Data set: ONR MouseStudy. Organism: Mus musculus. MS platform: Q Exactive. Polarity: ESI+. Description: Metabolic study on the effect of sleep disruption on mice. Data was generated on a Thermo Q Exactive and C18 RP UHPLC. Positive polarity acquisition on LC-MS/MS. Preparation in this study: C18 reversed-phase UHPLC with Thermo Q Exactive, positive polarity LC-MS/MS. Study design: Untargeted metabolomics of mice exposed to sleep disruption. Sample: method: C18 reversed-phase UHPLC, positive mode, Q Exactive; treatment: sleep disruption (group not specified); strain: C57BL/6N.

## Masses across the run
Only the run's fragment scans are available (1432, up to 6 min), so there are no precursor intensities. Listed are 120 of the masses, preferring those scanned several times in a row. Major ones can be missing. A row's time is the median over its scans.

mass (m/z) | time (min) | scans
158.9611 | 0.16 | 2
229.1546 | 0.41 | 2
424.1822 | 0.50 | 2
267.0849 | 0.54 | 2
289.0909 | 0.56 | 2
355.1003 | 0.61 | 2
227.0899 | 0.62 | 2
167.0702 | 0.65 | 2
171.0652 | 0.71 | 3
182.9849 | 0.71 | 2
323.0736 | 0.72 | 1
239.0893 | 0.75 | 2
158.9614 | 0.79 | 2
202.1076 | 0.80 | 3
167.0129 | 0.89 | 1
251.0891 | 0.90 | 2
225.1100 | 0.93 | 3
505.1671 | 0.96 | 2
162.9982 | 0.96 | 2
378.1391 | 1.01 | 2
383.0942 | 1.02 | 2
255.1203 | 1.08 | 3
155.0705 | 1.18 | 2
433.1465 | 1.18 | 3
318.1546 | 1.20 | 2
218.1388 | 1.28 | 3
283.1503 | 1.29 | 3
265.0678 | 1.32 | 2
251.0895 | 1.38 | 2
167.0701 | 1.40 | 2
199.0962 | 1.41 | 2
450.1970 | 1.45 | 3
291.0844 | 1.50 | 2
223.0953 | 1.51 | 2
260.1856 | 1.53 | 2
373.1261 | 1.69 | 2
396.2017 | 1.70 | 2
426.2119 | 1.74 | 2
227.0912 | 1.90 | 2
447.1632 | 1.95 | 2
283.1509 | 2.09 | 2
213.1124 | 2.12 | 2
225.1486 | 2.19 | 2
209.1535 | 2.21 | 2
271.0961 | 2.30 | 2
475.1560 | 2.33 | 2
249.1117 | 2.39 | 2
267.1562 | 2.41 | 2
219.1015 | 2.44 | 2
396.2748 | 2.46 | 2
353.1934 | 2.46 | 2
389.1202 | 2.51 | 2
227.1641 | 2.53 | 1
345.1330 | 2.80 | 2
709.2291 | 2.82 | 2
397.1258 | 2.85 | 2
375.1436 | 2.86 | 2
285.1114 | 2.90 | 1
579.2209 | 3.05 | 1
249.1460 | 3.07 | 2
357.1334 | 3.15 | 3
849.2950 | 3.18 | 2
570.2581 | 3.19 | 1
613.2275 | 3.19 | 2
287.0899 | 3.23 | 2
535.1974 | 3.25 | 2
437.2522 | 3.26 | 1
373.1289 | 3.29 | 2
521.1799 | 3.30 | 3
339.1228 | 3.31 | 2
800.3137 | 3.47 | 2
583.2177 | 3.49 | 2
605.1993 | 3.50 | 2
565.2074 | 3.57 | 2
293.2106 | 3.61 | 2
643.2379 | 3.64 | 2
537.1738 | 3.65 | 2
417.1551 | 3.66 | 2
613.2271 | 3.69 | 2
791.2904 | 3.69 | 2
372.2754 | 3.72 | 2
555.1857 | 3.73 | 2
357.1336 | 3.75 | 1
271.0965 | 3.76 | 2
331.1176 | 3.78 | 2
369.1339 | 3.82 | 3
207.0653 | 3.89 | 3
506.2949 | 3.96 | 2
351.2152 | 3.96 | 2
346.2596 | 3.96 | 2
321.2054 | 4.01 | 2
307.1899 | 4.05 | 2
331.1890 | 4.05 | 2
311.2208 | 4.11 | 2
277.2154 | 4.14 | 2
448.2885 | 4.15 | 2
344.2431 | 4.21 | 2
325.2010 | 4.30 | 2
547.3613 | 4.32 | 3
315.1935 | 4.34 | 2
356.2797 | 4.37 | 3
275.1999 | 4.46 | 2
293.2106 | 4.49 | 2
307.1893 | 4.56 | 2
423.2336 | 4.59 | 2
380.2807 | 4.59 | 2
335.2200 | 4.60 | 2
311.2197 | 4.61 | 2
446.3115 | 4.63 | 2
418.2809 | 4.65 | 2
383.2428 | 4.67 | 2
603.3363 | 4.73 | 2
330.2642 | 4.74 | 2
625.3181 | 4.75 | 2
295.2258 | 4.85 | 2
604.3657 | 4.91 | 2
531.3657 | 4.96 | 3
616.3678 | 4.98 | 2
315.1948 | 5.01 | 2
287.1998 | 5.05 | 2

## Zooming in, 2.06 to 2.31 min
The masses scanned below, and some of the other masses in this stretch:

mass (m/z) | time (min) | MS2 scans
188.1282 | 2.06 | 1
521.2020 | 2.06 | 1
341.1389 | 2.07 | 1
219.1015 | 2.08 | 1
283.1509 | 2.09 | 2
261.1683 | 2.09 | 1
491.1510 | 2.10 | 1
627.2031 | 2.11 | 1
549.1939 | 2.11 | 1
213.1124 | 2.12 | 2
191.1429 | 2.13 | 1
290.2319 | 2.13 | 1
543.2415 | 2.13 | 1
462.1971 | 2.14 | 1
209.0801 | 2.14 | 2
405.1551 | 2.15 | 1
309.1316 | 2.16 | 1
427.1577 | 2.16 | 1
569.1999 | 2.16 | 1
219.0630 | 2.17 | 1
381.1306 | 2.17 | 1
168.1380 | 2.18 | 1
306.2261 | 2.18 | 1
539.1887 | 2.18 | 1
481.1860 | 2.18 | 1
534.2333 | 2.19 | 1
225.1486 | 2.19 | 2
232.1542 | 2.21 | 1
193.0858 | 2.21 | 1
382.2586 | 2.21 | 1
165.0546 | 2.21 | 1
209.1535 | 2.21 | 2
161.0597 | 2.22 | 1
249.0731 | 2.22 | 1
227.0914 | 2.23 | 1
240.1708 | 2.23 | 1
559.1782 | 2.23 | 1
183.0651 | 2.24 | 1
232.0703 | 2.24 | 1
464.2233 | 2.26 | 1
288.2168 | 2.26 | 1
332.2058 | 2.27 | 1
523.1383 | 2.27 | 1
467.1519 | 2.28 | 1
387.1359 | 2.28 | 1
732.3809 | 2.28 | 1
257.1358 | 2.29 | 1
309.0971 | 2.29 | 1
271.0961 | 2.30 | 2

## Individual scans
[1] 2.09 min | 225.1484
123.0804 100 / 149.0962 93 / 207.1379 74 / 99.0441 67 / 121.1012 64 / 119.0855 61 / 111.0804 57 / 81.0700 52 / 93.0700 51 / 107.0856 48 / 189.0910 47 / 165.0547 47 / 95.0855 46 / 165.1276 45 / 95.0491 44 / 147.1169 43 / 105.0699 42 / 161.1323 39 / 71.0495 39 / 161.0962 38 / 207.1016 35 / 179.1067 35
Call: Composition C13H21O3+; not identified further. Estimated probability 1.00.
Annotated peaks:
- 71.0495 C4H7O+ (loss of C9H14O2)
- 81.0700 C6H9+ (loss of C7H12O3)
- 93.0700 C7H9+ (loss of C6H12O3)
- 95.0491 C6H7O+ (loss of C7H14O2)
- 95.0855 C7H11+ (loss of C6H10O3)
- 99.0441 C5H7O2+ (loss of C8H14O)
- 105.0699 C8H9+ (loss of C5H12O3)
- 107.0856 C8H11+ (loss of C5H10O3)
- 111.0804 C7H11O+ (loss of C6H10O2)
- 119.0855 C9H11+ (loss of C4H10O3)
- 121.1012 C9H13+ (loss of C4H8O3)
- 123.0804 C8H11O+ (loss of C5H10O2)
- 147.1169 C11H15+ (loss of C2H6O3)
- 149.0962 C10H13O+ (loss of C3H8O2)
- 161.0962 C11H13O+
- 161.1323 C12H17+ (loss of CH2O2 + H2O)
- 165.1276 C11H17O+ (loss of C2H4O2)
- 179.1067 C11H15O2+ (loss of C2H6O)
- 207.1379 C13H19O2+ (loss of H2O)

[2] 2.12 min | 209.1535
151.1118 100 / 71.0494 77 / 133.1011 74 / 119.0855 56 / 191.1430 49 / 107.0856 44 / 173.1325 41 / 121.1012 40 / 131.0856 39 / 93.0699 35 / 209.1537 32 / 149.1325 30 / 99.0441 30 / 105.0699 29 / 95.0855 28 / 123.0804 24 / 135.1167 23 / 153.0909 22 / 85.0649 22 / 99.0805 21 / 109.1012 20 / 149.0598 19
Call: Composition C13H21O2+; not identified further. Estimated probability 1.00.
Annotated peaks:
- 71.0494 C4H7O+ (loss of C9H14O)
- 85.0649 C5H9O+ (loss of C8H12O)
- 93.0699 C7H9+ (loss of C6H12O2)
- 95.0855 C7H11+ (loss of C6H10O2)
- 99.0441 C5H7O2+ (loss of C8H14)
- 99.0805 C6H11O+ (loss of C7H10O)
- 105.0699 C8H9+ (loss of C5H12O2)
- 107.0856 C8H11+ (loss of C5H10O2)
- 109.1012 C8H13+ (loss of C5H8O2)
- 119.0855 C9H11+ (loss of C4H10O2)
- 121.1012 C9H13+ (loss of C4H8O2)
- 123.0804 C8H11O+ (loss of C5H10O)
- 131.0856 C10H11+
- 133.1011 C10H13+ (loss of C3H8O2)
- 135.1167 C10H15+ (loss of C3H6O2)
- 149.1325 C11H17+ (loss of C2H4O2)
- 151.1118 C10H15O+ (loss of C3H6O)
- 153.0909 C9H13O2+ (loss of C4H8)
- 173.1325 C13H17+ (loss of 2 H2O)
- 191.1430 C13H19O+ (loss of H2O)
- 209.1537 C13H21O2+ (precursor)

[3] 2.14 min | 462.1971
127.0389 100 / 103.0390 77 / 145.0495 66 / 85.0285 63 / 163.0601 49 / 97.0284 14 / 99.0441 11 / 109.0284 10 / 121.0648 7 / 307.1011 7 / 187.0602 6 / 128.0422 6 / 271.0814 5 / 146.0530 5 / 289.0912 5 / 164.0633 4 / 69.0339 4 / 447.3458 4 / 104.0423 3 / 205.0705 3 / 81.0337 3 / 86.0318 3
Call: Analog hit: 2-(hydroxymethyl)-6-[[3,4,5-trihydroxy-6-(4-prop-2-enylphenoxy)oxan-2-yl]methoxy]oxane-3,4,5-triol | C=CCc1ccc(OC2OC(COC3OC(CO)C(O)C(O)C3O)C(O)C(O)C2O)cc1 | [M+NH4]+ | delta -14.0157 | -CH2. That gives C20H28O11 ([M+NH4]+). The formula is firmer than the structure.
Annotated peaks:
- 81.0337 C5H5O+
- 85.0285 C4H5O2+
- 97.0284 C5H5O2+
- 99.0441 C5H7O2+
- 103.0390 C4H7O3+
- 109.0284 C6H5O2+
- 121.0648 C8H9O+
- 127.0389 C6H7O3+
- 145.0495 C6H9O4+
- 163.0601 C6H11O5+

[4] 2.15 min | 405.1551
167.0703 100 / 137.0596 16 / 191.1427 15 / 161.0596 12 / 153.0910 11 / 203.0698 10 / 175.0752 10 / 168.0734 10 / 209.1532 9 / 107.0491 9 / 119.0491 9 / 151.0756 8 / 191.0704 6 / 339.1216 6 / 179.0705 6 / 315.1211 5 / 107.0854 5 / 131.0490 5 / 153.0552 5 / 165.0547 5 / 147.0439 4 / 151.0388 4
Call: Composition C21H25O8+; not identified further. Estimated probability 1.00.
Annotated peaks:
- 107.0491 C7H7O+
- 107.0854 C8H11+
- 119.0491 C8H7O+
- 131.0490 C9H7O+
- 137.0596 C8H9O2+
- 147.0439 C9H7O2+
- 151.0388 C8H7O3+
- 151.0756 C9H11O2+
- 153.0552 C8H9O3+
- 153.0910 C9H13O2+
- 161.0596 C10H9O2+
- 165.0547 C9H9O3+
- 167.0703 C9H11O3+
- 175.0752 C11H11O2+
- 179.0705 C10H11O3+
- 191.0704 C11H11O3+
- 191.1427 C13H19O+
- 203.0698 C12H11O3+
- 209.1532 C13H21O2+ (loss of C8H4O6)
- 315.1211 C18H19O5+ (loss of C3H6O3)
- 339.1216 C20H19O5+

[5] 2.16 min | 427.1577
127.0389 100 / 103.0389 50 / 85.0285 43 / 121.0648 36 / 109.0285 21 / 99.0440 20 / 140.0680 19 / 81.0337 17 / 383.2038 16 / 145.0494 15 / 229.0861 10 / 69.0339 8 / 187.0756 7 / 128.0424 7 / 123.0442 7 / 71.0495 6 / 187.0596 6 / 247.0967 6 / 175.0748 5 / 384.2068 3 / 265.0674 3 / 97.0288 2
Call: Composition C20H27O10+; not identified further. Estimated probability 1.00.
Ranked candidates for C20H28O11 [M+H-H2O]+:
- CC(O)(CC(=O)O)CC(=O)OCC1OC(Oc2ccc(CCO)cc2)C(O)C(O)C1O: 0.21
- other: 0.79
Annotated peaks:
- 69.0339 C4H5O+
- 71.0495 C4H7O+
- 81.0337 C5H5O+
- 85.0285 C4H5O2+
- 99.0440 C5H7O2+
- 103.0389 C4H7O3+
- 109.0285 C6H5O2+
- 121.0648 C8H9O+
- 123.0442 C7H7O2+
- 127.0389 C6H7O3+
- 145.0494 C6H9O4+
- 175.0748 C11H11O2+
- 187.0596 C8H11O5+
- 187.0756 C12H11O2+
- 229.0861 C14H13O3+ (loss of C6H14O7)
- 247.0967 C14H15O4+ (loss of C6H12O6)

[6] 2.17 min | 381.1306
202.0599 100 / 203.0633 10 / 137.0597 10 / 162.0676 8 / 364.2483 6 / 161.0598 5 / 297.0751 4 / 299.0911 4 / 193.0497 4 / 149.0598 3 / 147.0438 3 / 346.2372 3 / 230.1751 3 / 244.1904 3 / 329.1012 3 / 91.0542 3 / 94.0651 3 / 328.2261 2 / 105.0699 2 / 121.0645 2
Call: Best ion formula, uncertain: C20H22NaO6+. Estimated probability 0.78.
Annotated peaks:
- 137.0597 C8H9O2+
- 161.0598 C10H9O2+
- 202.0599 C10H11NaO3+•
- 297.0751 C17H13O5+

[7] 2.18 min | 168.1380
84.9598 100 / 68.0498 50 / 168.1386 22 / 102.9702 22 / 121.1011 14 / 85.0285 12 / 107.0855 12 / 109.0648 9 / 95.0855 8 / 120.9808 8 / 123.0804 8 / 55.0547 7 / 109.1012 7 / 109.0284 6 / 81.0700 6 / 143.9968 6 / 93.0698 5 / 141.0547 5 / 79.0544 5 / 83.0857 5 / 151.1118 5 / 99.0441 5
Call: Composition C10H18NO+; not identified further. Some main peaks are unassigned, so the spectrum may be mixed.

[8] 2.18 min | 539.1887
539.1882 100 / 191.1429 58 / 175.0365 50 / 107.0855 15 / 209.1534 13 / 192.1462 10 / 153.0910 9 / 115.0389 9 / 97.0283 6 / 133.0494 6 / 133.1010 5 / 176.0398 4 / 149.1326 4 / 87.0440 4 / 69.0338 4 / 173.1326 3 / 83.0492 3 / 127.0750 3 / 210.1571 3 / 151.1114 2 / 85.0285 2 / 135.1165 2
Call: Likely formula C27H32O10 ([M+Na]+, ion C27H32NaO10+). Estimated probability 0.92.
Annotated peaks:
- 69.0338 C4H5O+
- 83.0492 C5H7O+
- 87.0440 C4H7O2+
- 97.0283 C5H5O2+
- 107.0855 C8H11+
- 115.0389 C5H7O3+
- 127.0750 C7H11O2+
- 133.0494 C5H9O4+
- 133.1010 C10H13+
- 149.1326 C11H17+
- 153.0910 C9H13O2+
- 173.1326 C13H17+
- 175.0365 C8H8NaO3+
- 191.1429 C13H19O+
- 209.1534 C13H21O2+
- 539.1882 C27H32NaO10+ (precursor)

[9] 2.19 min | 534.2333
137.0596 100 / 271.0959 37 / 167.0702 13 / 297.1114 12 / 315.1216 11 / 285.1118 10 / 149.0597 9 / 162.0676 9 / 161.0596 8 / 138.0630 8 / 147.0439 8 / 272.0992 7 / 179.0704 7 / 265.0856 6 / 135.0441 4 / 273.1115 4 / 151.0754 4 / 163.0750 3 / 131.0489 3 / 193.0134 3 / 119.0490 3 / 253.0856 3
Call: Comes out with scan 8, and together they fit one molecule, C27H32O10, as [M+Na]+ there and [M+NH4]+ here. The ion is then C27H36NO10+.
Ranked candidates for C27H32O10 [M+NH4]+:
- COc1cc(C(O)C(CO)Oc2ccc(C(O)C(CO)c3ccc(O)c(OC)c3)cc2OC)ccc1O: 0.44
- COc1cc(C(O)C(CO)Oc2ccc(C(O)C(CO)Oc3ccccc3OC)cc2OC)ccc1O: 0.06
- other: 0.50
Annotated peaks:
- 137.0596 C8H9O2+
- 147.0439 C9H7O2+
- 149.0597 C9H9O2+
- 161.0596 C10H9O2+
- 167.0702 C9H11O3+
- 179.0704 C10H11O3+
- 265.0856 C17H13O3+
- 271.0959 C16H15O4+
- 285.1118 C17H17O4+
- 297.1114 C18H17O4+
- 315.1216 C18H19O5+

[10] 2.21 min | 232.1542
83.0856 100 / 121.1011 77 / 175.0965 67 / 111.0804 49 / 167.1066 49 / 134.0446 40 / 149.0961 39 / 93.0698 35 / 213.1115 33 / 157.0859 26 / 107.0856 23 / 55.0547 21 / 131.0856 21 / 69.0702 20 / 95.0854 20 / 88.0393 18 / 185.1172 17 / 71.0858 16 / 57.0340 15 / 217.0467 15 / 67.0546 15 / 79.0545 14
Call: Composition C11H22NO4+; not identified further. Estimated probability 0.99.
Annotated peaks:
- 55.0547 C4H7+ (loss of C7H15NO4)
- 57.0340 C3H5O+ (loss of C8H17NO3)
- 67.0546 C5H7+ (loss of C6H15NO4)
- 69.0702 C5H9+ (loss of C6H13NO4)
- 71.0858 C5H11+ (loss of C6H11NO4)
- 79.0545 C6H7+
- 83.0856 C6H11+ (loss of C5H11NO4)
- 93.0698 C7H9+
- 95.0854 C7H11+ (loss of C4H11NO4)
- 107.0856 C8H11+
- 111.0804 C7H11O+ (loss of C4H11NO3)
- 121.1011 C9H13+
- 131.0856 C10H11+
- 149.0961 C10H13O+
- 157.0859 C8H13O3+ (loss of C3H9NO)
- 167.1066 C10H15O2+
- 175.0965 C8H15O4+ (loss of C3H7N)
- 185.1172 C10H17O3+ (loss of CH5NO)

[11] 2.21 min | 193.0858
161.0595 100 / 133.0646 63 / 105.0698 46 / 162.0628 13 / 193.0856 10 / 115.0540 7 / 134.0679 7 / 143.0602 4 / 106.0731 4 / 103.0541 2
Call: Composition C11H13O3+; not identified further. Estimated probability 1.00. Likely class: Phenols.
Annotated peaks:
- 105.0698 C8H9+ (loss of C3H4O3)
- 115.0540 C9H7+ (loss of C2H6O3)
- 133.0646 C9H9O+ (loss of C2H4O2)
- 161.0595 C10H9O2+ (loss of CH4O)
- 193.0856 C11H13O3+ (precursor)

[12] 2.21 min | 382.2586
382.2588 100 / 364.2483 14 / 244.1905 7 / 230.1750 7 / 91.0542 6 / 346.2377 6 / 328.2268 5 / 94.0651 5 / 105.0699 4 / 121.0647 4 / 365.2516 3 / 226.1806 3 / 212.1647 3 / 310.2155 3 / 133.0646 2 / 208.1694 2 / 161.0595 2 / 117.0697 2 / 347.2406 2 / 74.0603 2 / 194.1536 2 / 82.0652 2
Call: Composition C21H36NO5+; not identified further. Estimated probability 1.00.
Annotated peaks:
- 74.0603 C3H8NO+
- 82.0652 C5H8N+
- 91.0542 C7H7+
- 94.0651 C6H8N+
- 105.0699 C8H9+
- 117.0697 C9H9+
- 121.0647 C8H9O+
- 133.0646 C9H9O+
- 161.0595 C10H9O2+
- 194.1536 C12H20NO+ (loss of C9H16O4)
- 208.1694 C13H22NO+ (loss of C8H14O4)
- 212.1647 C12H22NO2+ (loss of C9H14O3)
- 226.1806 C13H24NO2+ (loss of C8H12O3)
- 230.1750 C12H24NO3+ (loss of C9H12O2)
- 244.1905 C13H26NO3+ (loss of C8H10O2)
- 310.2155 C21H28NO+
- 328.2268 C21H30NO2+ (loss of 3 H2O)
- 346.2377 C21H32NO3+ (loss of 2 H2O)
- 364.2483 C21H34NO4+ (loss of H2O)
- 382.2588 C21H36NO5+ (precursor)

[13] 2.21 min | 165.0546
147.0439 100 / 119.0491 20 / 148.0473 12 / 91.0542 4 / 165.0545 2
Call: Composition C9H9O3+; not identified further. Estimated probability 1.00. Likely class: Cinnamic acids and derivatives.
Annotated peaks:
- 119.0491 C8H7O+ (loss of CH2O2)
- 147.0439 C9H7O2+ (loss of H2O)
- 165.0545 C9H9O3+ (precursor)

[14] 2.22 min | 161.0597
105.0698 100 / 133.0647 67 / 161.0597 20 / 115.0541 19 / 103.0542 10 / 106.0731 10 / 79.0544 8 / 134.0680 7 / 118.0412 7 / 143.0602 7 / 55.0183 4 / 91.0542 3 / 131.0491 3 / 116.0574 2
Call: Composition C10H9O2+; not identified further. Estimated probability 1.00.
Annotated peaks:
- 79.0544 C6H7+ (loss of C4H2O2)
- 103.0542 C8H7+ (loss of C2H2O2)
- 105.0698 C8H9+ (loss of C2O2)
- 115.0541 C9H7+ (loss of CH2O2)
- 133.0647 C9H9O+ (loss of CO)
- 161.0597 C10H9O2+ (precursor)

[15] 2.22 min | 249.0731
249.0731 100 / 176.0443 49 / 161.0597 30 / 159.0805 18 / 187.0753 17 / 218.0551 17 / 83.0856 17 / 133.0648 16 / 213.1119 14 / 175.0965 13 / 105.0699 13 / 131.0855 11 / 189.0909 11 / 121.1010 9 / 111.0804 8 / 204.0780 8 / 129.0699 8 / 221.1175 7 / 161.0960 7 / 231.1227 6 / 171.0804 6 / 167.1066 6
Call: Likely formula C11H14O5 ([M+Na]+, ion C11H14NaO5+). Estimated probability 0.97.
Annotated peaks:
- 83.0856 C6H11+ (loss of C5H3NaO5)
- 105.0699 C8H9+ (loss of C3H5NaO5)
- 111.0804 C7H11O+ (loss of C4H3NaO4)
- 121.1010 C9H13+ (loss of C2HNaO5)
- 129.0699 C10H9+
- 131.0855 C10H11+ (loss of CH3NaO5)
- 133.0648 C9H9O+ (loss of C2H5NaO4)
- 161.0597 C10H9O2+
- 176.0443 C8H9NaO3+•
- 218.0551 C10H11NaO4+•
- 249.0731 C11H14NaO5+ (precursor)

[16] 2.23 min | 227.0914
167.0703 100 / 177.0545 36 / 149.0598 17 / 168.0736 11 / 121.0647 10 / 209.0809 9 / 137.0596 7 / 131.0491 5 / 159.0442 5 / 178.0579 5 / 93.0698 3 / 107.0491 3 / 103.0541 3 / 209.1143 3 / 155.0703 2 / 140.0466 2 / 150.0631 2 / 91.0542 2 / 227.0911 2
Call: Appears at about the same time as scan 15, and the two masses fit one molecule, C11H14O5, as [M+Na]+ there and [M+H]+ here. That would make the ion C11H15O5+.
Annotated peaks:
- 121.0647 C8H9O+ (loss of C3H6O4)
- 131.0491 C9H7O+
- 137.0596 C8H9O2+ (loss of C3H6O3)
- 149.0598 C9H9O2+ (loss of C2H6O3)
- 159.0442 C10H7O2+
- 167.0703 C9H11O3+ (loss of C2H4O2)
- 177.0545 C10H9O3+
- 209.0809 C11H13O4+ (loss of H2O)
- 227.0911 C11H15O5+ (precursor)

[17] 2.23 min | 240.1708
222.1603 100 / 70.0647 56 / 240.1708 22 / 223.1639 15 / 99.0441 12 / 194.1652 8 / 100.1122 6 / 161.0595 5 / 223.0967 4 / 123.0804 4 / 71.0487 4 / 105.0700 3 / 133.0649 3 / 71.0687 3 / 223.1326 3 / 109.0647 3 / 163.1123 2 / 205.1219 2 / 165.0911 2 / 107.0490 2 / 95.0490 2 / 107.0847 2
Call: Likely formula C12H21N3O2 ([M+H]+, ion C12H22N3O2+). Estimated probability 0.85.
Annotated peaks:
- 70.0647 C4H8N+ (loss of C8H14N2O2)
- 99.0441 C5H7O2+ (loss of C7H15N3)
- 100.1122 C6H14N+ (loss of C6H8N2O2)
- 194.1652 C11H20N3+ (loss of CH2O2)
- 222.1603 C12H20N3O+ (loss of H2O)
- 240.1708 C12H22N3O2+ (precursor)

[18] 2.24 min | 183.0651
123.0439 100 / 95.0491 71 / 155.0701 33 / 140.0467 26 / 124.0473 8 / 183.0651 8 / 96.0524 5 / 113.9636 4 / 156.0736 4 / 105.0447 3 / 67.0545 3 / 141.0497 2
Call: Putatively Syringaldehyde (C9H10O4, [M+H]+): COc1cc(C=O)cc(OC)c1O. Belongs to Benzenoids / Phenols.
Annotated peaks:
- 67.0545 C5H7+ (loss of C4H4O4)
- 95.0491 C6H7O+ (loss of C3H4O3)
- 123.0439 C7H7O2+ (loss of C2H4O2)
- 140.0467 C7H8O3+•
- 155.0701 C8H11O3+ (loss of CO)
- 183.0651 C9H11O4+ (precursor)

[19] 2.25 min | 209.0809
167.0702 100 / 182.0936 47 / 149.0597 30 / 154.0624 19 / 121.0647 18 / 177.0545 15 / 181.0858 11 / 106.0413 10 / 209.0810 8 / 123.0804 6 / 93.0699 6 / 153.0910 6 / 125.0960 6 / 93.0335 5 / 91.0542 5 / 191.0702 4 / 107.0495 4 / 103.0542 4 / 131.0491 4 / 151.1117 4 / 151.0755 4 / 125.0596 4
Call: Composition C11H13O4+; not identified further. Estimated probability 1.00.
Annotated peaks:
- 91.0542 C7H7+ (loss of C4H6O4)
- 93.0335 C6H5O+ (loss of C5H8O3)
- 93.0699 C7H9+ (loss of C4H4O4)
- 107.0495 C7H7O+ (loss of C4H6O3)
- 121.0647 C8H9O+ (loss of C3H4O3)
- 123.0804 C8H11O+ (loss of C3H2O3)
- 125.0960 C8H13O+ (loss of C3O3)
- 149.0597 C9H9O2+ (loss of C2H4O2)
- 153.0910 C9H13O2+ (loss of C2O2)
- 154.0624 C8H10O3+•
- 167.0702 C9H11O3+ (loss of C2H2O)
- 177.0545 C10H9O3+ (loss of CH4O)
- 181.0858 C10H13O3+ (loss of CO)
- 191.0702 C11H11O3+ (loss of H2O)
- 209.0810 C11H13O4+ (precursor)

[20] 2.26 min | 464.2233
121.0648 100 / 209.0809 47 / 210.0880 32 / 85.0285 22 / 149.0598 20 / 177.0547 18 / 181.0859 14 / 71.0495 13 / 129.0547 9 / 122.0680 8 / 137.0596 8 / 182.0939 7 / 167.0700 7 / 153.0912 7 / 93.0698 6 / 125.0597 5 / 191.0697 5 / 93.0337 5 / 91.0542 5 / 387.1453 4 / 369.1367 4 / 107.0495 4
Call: Fragments with one fitting formula: 129.0547 C6H9O3+, 93.0698 C7H9+, 85.0285 C4H5O2+, 71.0495 C4H7O+. Formula: undetermined. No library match.

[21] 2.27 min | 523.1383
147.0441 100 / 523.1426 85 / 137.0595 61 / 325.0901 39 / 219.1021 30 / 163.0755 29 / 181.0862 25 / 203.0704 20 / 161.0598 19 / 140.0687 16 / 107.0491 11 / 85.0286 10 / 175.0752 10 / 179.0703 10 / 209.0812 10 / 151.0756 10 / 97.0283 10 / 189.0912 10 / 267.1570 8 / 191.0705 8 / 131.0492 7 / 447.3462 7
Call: Candidate ion formulas, none certain: C31H23O8+, score 0.64. Under C31H23O8+: fragments: 209.0812 C11H13O4+, 203.0704 C12H11O3+, 191.0705 C11H11O3+, 189.0912 C12H13O2+, 179.0703 C10H11O3+, 175.0752 C11H11O2+, 163.0755 C10H11O2+, 161.0598 C10H9O2+, 151.0756 C9H11O2+, 147.0441 C9H7O2+, 137.0595 C8H9O2+, 131.0492 C9H7O+, 107.0491 C7H7O+, 97.0283 C5H5O2+, 85.0286 C4H5O2+. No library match.

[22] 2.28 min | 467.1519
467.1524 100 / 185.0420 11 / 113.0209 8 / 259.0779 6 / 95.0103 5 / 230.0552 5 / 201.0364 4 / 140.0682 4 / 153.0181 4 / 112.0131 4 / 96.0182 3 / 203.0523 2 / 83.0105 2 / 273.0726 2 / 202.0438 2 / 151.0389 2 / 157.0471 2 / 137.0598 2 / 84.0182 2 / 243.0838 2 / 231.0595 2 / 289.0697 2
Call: Likely formula C20H28O11 ([M+Na]+, ion C20H28NaO11+). Estimated probability 0.93.
Ranked candidates for C20H28O11 [M+Na]+:
- COC(=O)C=Cc1ccc(OC(CO)COC2OC(CO)C(O)C(O)C2O)c(OC)c1 (in silico): 0.11
- other: 0.89
Annotated peaks:
- 83.0105 C2H4NaO2+
- 95.0103 C3H4NaO2+
- 113.0209 C3H6NaO3+
- 137.0598 C8H9O2+
- 151.0389 C8H7O3+
- 153.0181 C7H5O4+
- 157.0471 C5H10NaO4+
- 185.0420 C6H10NaO5+
- 201.0364 C6H10NaO6+
- 203.0523 C6H12NaO6+
- 230.0552 C11H11NaO4+•
- 243.0838 C9H16NaO6+
- 259.0779 C9H16NaO7+
- 273.0726 C13H14NaO5+ (loss of C7H14O6)
- 289.0697 C13H14NaO6+ (loss of C7H14O5)
- 467.1524 C20H28NaO11+ (precursor)

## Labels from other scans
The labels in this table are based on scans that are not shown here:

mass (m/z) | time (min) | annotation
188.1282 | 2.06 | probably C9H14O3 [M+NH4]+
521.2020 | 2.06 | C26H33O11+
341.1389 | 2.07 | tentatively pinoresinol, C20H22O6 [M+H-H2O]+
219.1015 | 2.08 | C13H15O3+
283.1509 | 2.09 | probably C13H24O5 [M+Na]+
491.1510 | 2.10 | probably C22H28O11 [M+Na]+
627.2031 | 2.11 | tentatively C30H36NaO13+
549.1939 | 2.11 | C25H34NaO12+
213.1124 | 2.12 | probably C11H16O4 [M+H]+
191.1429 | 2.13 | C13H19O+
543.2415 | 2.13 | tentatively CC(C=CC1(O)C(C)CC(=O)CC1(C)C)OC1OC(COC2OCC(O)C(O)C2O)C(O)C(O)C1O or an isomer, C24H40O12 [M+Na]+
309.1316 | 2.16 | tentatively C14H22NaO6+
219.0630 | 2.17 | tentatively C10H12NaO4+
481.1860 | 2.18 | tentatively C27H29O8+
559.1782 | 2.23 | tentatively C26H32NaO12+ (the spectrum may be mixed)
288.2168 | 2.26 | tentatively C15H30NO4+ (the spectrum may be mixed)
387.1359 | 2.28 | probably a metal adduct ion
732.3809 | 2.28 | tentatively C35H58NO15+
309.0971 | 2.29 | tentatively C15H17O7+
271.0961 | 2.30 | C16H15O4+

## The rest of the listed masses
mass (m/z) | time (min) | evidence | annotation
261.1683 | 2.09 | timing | probably [M+H]+ of the molecule that gives 283.1509 (C13H24O5)
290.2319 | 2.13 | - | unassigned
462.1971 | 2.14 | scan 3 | probably C20H28O11 [M+NH4]+
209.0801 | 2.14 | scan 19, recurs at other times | C11H13O4+ (perhaps background, or a peak's tail)
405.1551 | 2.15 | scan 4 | C21H25O8+
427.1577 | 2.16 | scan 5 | C20H27O10+
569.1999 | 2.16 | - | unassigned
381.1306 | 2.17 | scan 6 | tentatively C20H22NaO6+
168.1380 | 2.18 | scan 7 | probably C10H18NO+ (the spectrum may be mixed)
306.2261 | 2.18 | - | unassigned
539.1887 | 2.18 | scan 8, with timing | probably [M+Na]+ of the molecule that gives 534.2333 (C27H32O10)
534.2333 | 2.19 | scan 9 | probably C27H32O10 [M+NH4]+
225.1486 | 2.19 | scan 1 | C13H21O3+
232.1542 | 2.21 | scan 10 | C11H22NO4+
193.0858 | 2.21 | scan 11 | C11H13O3+
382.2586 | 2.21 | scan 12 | C21H36NO5+
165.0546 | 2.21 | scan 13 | C9H9O3+
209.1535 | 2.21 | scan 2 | C13H21O2+
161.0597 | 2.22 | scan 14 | C10H9O2+
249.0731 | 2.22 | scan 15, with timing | probably [M+Na]+ of the molecule that gives 227.0914 (C11H14O5)
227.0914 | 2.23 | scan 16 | probably C11H14O5 [M+H]+
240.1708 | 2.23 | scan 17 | probably C12H21N3O2 [M+H]+
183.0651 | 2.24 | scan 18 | putatively Syringaldehyde, C9H10O4 [M+H]+
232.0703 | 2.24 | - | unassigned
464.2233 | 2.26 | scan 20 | unassigned
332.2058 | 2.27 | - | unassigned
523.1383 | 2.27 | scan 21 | unassigned
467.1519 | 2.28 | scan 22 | probably C20H28O11 [M+Na]+
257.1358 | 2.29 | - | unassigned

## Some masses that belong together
- At 2.09 min, 2 masses probably come from one molecule, C13H24O5: 283.1509 [M+Na]+ and 261.1683 [M+H]+.
- At 2.19 min, 2 masses probably come from one molecule, C27H32O10: 534.2333 [M+NH4]+ and 539.1887 [M+Na]+.
- At 2.23 min, 2 masses probably come from one molecule, C11H14O5: 227.0914 [M+H]+ and 249.0731 [M+Na]+.